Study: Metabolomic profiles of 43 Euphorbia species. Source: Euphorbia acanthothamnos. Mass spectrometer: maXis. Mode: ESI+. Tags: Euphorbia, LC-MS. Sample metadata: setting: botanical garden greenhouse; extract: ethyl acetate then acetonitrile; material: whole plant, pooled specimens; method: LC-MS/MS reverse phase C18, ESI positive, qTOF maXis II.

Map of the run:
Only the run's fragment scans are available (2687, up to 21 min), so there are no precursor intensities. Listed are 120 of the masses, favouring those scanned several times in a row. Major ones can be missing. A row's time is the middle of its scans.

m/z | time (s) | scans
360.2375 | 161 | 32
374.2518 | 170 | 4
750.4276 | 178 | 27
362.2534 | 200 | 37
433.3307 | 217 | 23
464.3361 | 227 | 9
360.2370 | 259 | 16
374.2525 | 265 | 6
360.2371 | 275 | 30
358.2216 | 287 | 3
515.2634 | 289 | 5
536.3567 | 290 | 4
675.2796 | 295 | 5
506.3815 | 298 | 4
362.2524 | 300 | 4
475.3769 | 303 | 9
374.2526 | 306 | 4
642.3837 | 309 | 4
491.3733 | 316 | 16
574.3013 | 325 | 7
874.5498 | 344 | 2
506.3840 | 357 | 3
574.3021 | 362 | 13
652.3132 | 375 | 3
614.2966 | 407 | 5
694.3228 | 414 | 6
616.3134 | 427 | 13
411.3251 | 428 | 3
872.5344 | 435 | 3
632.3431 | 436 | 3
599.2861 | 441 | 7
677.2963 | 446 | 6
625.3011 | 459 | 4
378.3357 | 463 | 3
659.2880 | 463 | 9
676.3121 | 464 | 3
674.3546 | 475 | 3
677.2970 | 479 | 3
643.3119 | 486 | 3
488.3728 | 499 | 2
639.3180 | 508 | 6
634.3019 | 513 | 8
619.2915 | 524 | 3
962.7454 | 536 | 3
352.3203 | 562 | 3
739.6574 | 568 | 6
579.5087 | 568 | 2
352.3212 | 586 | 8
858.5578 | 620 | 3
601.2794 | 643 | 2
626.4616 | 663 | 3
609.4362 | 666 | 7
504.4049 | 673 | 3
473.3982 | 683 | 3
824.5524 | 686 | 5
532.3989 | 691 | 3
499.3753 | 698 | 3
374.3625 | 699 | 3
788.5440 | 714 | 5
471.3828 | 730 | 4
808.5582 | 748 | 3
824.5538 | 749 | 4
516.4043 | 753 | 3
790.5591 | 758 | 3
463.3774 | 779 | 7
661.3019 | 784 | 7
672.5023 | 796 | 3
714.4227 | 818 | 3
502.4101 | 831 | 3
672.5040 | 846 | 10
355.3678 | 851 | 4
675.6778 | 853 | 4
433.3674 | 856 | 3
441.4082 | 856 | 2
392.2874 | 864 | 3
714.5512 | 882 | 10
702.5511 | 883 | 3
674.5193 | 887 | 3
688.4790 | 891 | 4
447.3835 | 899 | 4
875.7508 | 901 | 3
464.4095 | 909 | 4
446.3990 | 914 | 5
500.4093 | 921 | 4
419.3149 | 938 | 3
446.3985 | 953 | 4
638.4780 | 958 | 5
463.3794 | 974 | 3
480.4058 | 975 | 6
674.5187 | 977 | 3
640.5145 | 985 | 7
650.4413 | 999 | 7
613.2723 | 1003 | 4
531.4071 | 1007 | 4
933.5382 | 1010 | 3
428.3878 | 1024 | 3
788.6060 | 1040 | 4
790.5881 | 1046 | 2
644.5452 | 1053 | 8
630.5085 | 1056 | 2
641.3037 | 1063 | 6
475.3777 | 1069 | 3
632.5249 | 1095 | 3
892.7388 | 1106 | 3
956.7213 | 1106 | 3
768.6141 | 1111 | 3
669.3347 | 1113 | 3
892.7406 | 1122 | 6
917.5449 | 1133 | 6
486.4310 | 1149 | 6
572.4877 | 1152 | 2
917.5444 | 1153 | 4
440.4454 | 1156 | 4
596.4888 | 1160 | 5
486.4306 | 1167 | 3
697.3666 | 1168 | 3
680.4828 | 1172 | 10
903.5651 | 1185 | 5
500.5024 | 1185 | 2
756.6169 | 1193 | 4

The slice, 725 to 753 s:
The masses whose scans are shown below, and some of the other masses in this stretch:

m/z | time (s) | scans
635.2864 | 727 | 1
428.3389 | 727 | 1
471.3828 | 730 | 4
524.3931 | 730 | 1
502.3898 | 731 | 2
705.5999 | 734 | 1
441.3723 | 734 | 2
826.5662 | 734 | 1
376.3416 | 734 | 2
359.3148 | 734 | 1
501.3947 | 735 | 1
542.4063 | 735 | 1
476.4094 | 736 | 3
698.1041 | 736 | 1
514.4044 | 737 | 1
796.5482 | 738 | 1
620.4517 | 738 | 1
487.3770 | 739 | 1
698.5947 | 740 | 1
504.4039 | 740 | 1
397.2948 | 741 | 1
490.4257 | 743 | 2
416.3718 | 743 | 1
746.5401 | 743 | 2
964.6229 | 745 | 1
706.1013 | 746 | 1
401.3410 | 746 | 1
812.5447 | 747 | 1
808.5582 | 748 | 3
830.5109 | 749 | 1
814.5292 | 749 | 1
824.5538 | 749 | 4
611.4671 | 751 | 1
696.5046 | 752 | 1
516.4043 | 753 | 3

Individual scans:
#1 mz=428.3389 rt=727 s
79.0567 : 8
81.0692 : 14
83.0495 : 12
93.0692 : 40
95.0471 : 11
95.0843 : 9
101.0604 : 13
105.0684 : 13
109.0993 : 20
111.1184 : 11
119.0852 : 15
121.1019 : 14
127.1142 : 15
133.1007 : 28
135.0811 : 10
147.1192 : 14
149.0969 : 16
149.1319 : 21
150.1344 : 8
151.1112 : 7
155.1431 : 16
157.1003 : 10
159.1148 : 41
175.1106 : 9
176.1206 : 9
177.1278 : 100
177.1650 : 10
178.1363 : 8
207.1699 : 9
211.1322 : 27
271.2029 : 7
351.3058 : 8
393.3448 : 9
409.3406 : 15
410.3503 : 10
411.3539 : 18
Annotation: By mass alone: 157.1003 C12H13+, 151.1112 C10H15O+, 149.1319 C11H17+, 133.1007 C10H13+, 119.0852 C9H11+, 95.0843 C7H11+, 93.0692 C7H9+, 81.0692 C6H9+. No formula scored well. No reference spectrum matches.

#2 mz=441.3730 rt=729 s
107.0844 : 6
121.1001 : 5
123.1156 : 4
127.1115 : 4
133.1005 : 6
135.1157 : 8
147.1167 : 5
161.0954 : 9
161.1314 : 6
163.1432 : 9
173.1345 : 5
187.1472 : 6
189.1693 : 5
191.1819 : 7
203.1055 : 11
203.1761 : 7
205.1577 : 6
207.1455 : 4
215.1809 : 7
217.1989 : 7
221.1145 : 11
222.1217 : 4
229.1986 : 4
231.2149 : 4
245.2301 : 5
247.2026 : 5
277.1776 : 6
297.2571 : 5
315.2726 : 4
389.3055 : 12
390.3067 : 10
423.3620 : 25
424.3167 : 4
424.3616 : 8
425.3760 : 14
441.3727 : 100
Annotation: By mass alone: 163.1432 C7H19N2O2+, 135.1157 C10H15+, 133.1005 C10H13+, 127.1115 C8H15O+, 123.1156 C9H15+, 107.0844 C8H11+. No formula scored well. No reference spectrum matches.

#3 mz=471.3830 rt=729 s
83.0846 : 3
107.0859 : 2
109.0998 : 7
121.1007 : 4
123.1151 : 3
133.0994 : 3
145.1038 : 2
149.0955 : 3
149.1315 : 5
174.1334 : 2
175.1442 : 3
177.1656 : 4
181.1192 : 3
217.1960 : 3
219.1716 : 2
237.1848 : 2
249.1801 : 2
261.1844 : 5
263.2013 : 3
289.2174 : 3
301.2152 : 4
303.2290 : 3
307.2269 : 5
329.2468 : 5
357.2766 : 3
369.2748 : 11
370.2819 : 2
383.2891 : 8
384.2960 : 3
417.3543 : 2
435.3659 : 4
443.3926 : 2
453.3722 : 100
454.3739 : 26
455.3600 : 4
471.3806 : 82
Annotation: By mass alone: 149.1315 C11H17+, 109.0998 C8H13+. No formula scored well. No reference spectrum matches.

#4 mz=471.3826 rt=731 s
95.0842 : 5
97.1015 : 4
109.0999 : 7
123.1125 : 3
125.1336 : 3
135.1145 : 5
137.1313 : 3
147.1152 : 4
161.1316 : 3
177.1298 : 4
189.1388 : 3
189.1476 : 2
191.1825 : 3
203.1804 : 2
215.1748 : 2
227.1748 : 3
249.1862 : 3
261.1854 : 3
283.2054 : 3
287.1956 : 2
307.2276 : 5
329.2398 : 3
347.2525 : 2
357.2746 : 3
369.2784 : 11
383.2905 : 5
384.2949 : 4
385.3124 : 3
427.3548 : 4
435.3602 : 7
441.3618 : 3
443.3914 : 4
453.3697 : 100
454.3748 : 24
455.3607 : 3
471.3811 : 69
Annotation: Losses from the precursor: H2O to 453.3697. Formula candidates: C31H51O3+ 0.97. If right, neutral C31H50O3, [M+H]+. If C31H51O3+: assigned ions: 453.3697 C31H49O2+, 435.3602 C31H47O+, 383.2905 C26H39O2+, 109.0999 C8H13+, 97.1015 C7H13+, 95.0842 C7H11+. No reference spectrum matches.

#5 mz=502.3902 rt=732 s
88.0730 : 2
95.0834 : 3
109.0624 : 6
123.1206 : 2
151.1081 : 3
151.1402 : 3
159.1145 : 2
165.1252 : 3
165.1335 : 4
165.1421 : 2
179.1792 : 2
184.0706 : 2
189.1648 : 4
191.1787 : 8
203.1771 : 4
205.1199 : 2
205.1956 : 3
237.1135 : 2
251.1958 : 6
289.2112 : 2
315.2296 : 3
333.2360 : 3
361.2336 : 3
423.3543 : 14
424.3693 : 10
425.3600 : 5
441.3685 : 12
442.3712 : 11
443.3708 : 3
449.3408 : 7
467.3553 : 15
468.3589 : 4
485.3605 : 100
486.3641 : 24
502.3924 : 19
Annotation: Best ion formula, uncertain: C31H52NO4+. This scan alone may not settle the call.
Fragment ions:
485.3605 C31H49O4+ (loss of NH3)
441.3685 C30H49O2+ (loss of CH3NO2)
425.3600 C26H49O4+ (loss of C5H3N)
191.1787 C14H23+

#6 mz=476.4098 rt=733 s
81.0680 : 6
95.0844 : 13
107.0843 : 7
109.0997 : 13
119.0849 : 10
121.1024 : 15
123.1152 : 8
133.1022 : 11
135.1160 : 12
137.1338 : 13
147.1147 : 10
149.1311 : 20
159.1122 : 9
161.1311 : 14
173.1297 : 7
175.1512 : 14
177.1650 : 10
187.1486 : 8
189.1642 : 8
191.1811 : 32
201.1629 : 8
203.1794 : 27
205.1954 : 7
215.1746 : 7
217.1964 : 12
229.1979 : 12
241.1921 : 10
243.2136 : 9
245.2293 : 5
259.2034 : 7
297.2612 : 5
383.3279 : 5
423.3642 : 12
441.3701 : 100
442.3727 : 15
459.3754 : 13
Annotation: Composition C30H54NO3+; not identified further. This ion alone may not settle the call.

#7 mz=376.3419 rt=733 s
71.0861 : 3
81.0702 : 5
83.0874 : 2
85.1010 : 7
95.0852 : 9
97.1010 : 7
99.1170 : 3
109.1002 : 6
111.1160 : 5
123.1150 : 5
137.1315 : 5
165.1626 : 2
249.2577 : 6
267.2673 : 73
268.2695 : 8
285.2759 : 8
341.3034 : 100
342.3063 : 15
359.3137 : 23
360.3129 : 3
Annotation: C21H46NO4+; most likely C21H42O4 as [M+NH4]+. No structure assigned. Class: Glycerolipids.
Fragment ions:
359.3137 C21H43O4+ (loss of NH3)
341.3034 C21H41O3+ (loss of H2O + NH3)
285.2759 C18H37O2+ (loss of C3H9NO2)
267.2673 C18H35O+
137.1315 C10H17+
111.1160 C8H15+
109.1002 C8H13+
97.1010 C7H13+
95.0852 C7H11+
85.1010 C6H13+
81.0702 C6H9+

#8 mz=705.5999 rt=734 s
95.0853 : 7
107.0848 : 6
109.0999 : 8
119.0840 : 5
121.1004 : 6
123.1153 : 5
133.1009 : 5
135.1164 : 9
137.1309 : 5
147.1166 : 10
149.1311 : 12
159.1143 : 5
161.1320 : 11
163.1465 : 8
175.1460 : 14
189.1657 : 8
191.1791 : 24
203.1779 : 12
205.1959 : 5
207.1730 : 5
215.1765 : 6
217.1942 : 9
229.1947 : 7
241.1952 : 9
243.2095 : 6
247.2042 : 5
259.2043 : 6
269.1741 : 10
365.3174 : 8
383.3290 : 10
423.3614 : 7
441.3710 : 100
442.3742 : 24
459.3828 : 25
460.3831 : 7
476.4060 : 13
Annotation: By mass alone: 163.1465 C12H19+, 149.1311 C11H17+, 147.1166 C11H15+, 137.1309 C10H17+, 135.1164 C10H15+, 133.1009 C10H13+, 109.0999 C8H13+, 107.0848 C8H11+, 95.0853 C7H11+. No formula scored well. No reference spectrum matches.

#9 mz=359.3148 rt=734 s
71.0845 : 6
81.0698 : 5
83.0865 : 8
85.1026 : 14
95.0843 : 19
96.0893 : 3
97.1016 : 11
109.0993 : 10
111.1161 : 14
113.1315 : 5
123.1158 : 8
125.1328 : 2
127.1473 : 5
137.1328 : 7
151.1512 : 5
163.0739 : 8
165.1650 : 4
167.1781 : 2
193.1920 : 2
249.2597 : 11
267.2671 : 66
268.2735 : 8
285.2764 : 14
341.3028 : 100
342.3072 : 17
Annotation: Comes out with scan 7, and together they fit one molecule, C21H42O4, as [M+NH4]+ there and [M+H]+ here. [M+H]+ of C21H42O4. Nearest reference: MG 18:0; the fit is partial. Compound class: monoacylglycerol.
Fragment ions:
341.3028 C21H41O3+ (loss of H2O)
285.2764 C18H37O2+ (loss of C3H6O2)
267.2671 C18H35O+ (loss of C3H8O3)
123.1158 C9H15+
111.1161 C8H15+
95.0843 C7H11+
81.0698 C6H9+
71.0845 C5H11+

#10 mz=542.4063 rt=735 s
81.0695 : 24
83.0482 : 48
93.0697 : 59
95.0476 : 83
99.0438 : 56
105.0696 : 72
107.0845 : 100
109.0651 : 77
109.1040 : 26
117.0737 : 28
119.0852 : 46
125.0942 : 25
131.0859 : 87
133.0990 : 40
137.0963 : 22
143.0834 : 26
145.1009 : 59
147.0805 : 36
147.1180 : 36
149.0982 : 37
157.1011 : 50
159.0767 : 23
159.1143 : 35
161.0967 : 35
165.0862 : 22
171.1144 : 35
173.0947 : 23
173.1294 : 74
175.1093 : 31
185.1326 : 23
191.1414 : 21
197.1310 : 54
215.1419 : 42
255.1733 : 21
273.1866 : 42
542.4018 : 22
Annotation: Best ion formula, uncertain: C30H56NO7+. This ion alone may not settle the call.
Fragment ions:
542.4018 precursor
255.1733 C18H23O+
215.1419 C15H19O+
197.1310 C15H17+
191.1414 C13H19O+
173.0947 C12H13O+
157.1011 C12H13+
145.1009 C11H13+
119.0852 C9H11+
109.0651 C7H9O+
107.0845 C8H11+
105.0696 C8H9+
99.0438 C5H7O2+
95.0476 C6H7O+
93.0697 C7H9+
83.0482 C5H7O+
81.0695 C6H9+

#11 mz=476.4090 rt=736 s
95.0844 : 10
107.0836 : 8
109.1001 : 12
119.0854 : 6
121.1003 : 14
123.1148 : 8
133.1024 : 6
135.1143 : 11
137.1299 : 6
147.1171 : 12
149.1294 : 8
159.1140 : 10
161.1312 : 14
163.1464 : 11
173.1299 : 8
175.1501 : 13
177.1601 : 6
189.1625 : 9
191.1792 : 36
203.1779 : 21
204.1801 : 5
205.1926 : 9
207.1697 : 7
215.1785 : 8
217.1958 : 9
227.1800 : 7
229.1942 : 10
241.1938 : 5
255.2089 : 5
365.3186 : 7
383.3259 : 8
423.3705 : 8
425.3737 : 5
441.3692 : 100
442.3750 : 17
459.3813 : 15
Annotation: C30H54NO3+; most likely C30H50O3 as [M+NH4]+. No structure assigned.
Fragment ions:
459.3813 C30H51O3+ (loss of NH3)
441.3692 C30H49O2+ (loss of H2O + NH3)
365.3186 C27H41+
255.2089 C19H27+
241.1938 C18H25+
229.1942 C17H25+
215.1785 C16H23+
203.1779 C15H23+
189.1625 C14H21+
163.1464 C12H19+
119.0854 C9H11+
109.1001 C8H13+
95.0844 C7H11+

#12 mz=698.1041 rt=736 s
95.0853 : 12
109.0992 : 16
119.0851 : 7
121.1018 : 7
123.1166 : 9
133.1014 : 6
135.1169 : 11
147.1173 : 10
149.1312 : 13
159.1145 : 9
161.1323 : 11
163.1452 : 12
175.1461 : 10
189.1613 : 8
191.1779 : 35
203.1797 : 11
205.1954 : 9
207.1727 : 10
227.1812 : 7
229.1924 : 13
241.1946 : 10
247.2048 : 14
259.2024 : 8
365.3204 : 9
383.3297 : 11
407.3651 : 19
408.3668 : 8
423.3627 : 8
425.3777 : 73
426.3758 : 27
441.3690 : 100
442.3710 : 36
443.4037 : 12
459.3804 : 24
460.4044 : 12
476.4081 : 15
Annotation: By mass alone: 149.1312 C11H17+, 123.1166 C9H15+, 119.0851 C9H11+, 95.0853 C7H11+. No formula scored well. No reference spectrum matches.

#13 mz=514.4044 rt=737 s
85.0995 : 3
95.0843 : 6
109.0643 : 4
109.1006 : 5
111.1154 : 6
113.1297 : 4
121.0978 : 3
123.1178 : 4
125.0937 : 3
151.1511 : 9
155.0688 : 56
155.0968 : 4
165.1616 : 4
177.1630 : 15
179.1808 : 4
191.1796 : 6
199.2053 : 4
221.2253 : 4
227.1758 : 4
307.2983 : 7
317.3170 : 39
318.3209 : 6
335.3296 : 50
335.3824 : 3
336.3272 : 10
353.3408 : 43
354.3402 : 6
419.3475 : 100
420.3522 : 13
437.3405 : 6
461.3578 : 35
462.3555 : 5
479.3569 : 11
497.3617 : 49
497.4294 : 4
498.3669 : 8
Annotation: By mass alone: 111.1154 C8H15+, 95.0843 C7H11+. No formula scored well. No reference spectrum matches.

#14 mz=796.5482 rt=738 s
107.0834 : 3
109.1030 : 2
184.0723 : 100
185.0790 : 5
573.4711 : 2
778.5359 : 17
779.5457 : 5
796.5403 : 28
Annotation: Probably PC 36:5;O, C44H78NO9P, as [M+H]+.
Fragment ions:
796.5403 precursor
778.5359 C44H77NO8P+ (loss of H2O)
185.0790 C9H13O4+
184.0723 C5H15NO4P+

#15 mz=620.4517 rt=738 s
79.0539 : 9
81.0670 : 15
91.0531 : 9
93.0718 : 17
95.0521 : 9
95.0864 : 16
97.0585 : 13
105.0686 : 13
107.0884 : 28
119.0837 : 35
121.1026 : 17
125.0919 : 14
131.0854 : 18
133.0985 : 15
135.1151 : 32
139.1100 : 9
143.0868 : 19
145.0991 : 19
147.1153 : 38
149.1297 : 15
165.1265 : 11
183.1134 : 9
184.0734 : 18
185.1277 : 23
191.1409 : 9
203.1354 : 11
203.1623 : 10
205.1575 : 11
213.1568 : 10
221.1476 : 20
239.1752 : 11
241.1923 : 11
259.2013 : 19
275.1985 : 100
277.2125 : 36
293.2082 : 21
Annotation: Best ion formula, uncertain: C36H62NO7+.

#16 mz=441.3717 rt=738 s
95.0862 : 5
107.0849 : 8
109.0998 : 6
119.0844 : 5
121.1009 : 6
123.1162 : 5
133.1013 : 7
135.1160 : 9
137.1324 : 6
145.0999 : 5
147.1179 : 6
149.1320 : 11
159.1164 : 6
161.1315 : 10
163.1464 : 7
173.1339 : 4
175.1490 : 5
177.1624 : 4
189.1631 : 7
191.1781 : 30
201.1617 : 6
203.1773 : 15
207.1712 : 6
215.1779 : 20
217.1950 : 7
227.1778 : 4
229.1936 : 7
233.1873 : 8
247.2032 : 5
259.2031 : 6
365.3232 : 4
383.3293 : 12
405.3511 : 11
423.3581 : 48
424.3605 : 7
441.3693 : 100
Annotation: Composition C30H49O2+; not identified further.
Fragment ions:
441.3693 precursor
423.3581 C30H47O+ (loss of H2O)
383.3293 C27H43O+ (loss of C3H6O)
259.2031 C18H27O+ (loss of C12H22O)
247.2032 C17H27O+ (loss of C13H22O)
229.1936 C17H25+
227.1778 C17H23+
215.1779 C16H23+
203.1773 C15H23+
201.1617 C15H21+
191.1781 C14H23+
189.1631 C14H21+
177.1624 C13H21+
163.1464 C12H19+
159.1164 C12H15+
149.1320 C11H17+
145.0999 C11H13+
137.1324 C10H17+
135.1160 C10H15+
133.1013 C10H13+
123.1162 C9H15+
119.0844 C9H11+
109.0998 C8H13+
107.0849 C8H11+

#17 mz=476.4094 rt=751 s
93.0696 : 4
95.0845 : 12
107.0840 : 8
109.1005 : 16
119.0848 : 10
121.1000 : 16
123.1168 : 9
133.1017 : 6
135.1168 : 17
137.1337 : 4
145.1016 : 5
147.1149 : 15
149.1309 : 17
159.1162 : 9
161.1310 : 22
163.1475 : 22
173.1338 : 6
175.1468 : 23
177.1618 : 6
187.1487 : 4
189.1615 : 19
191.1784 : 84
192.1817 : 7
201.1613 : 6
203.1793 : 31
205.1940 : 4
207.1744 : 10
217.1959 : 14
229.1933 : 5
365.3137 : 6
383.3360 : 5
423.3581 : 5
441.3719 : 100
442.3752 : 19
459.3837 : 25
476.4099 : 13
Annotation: C30H54NO3+; most likely C30H50O3 as [M+NH4]+. No structure assigned.
Fragment ions:
476.4099 precursor
441.3719 C30H49O2+ (loss of H2O + NH3)
423.3581 C30H47O+ (loss of 2 H2O + NH3)
229.1933 C17H25+
205.1940 C15H25+
191.1784 C14H23+
177.1618 C13H21+
175.1468 C13H19+
163.1475 C12H19+
159.1162 C12H15+
149.1309 C11H17+
147.1149 C11H15+
135.1168 C10H15+
123.1168 C9H15+
119.0848 C9H11+
109.1005 C8H13+
107.0840 C8H11+
95.0845 C7H11+
93.0696 C7H9+

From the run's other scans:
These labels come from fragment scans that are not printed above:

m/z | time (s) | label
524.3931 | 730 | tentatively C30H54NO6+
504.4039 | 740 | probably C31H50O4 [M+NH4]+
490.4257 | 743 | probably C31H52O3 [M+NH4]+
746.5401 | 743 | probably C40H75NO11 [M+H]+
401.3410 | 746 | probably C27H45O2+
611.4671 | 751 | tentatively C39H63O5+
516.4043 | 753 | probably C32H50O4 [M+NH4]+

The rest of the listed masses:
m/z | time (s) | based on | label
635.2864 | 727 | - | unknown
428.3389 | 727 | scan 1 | unknown
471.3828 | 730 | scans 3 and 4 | unknown
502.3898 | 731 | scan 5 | tentatively C31H52NO4+
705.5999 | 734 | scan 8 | unknown
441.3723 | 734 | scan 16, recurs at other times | C30H49O2+ (perhaps background, or a peak's tail)
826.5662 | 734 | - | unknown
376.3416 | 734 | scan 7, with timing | probably [M+NH4]+ of the molecule that gives 359.3148 (tentatively MG 18:0 or an isomer)
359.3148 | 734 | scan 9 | tentatively MG 18:0 or an isomer, C21H42O4 [M+H]+
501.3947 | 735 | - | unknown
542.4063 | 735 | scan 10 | tentatively C30H56NO7+
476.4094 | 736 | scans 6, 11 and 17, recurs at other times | probably C30H50O3 [M+NH4]+ (perhaps background, or a peak's tail)
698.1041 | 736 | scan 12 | unknown
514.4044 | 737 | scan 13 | unknown
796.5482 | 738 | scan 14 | likely PC 36:5;O, C44H78NO9P [M+H]+
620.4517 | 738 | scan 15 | tentatively C36H62NO7+
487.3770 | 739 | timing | probably [M+H]+ of the molecule that gives 504.4039 (C31H50O4)
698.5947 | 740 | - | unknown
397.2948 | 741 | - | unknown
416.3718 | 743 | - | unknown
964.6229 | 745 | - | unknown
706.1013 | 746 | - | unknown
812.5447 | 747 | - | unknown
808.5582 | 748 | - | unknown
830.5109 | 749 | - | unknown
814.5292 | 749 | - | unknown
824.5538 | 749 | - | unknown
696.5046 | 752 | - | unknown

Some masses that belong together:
- At 734 s, 2 masses probably come from one molecule, tentatively MG 18:0 or an isomer (C21H42O4): 359.3148 [M+H]+ and 376.3416 [M+NH4]+.
- At 740 s, 2 masses probably come from one molecule, C31H50O4: 504.4039 [M+NH4]+ and 487.3770 [M+H]+.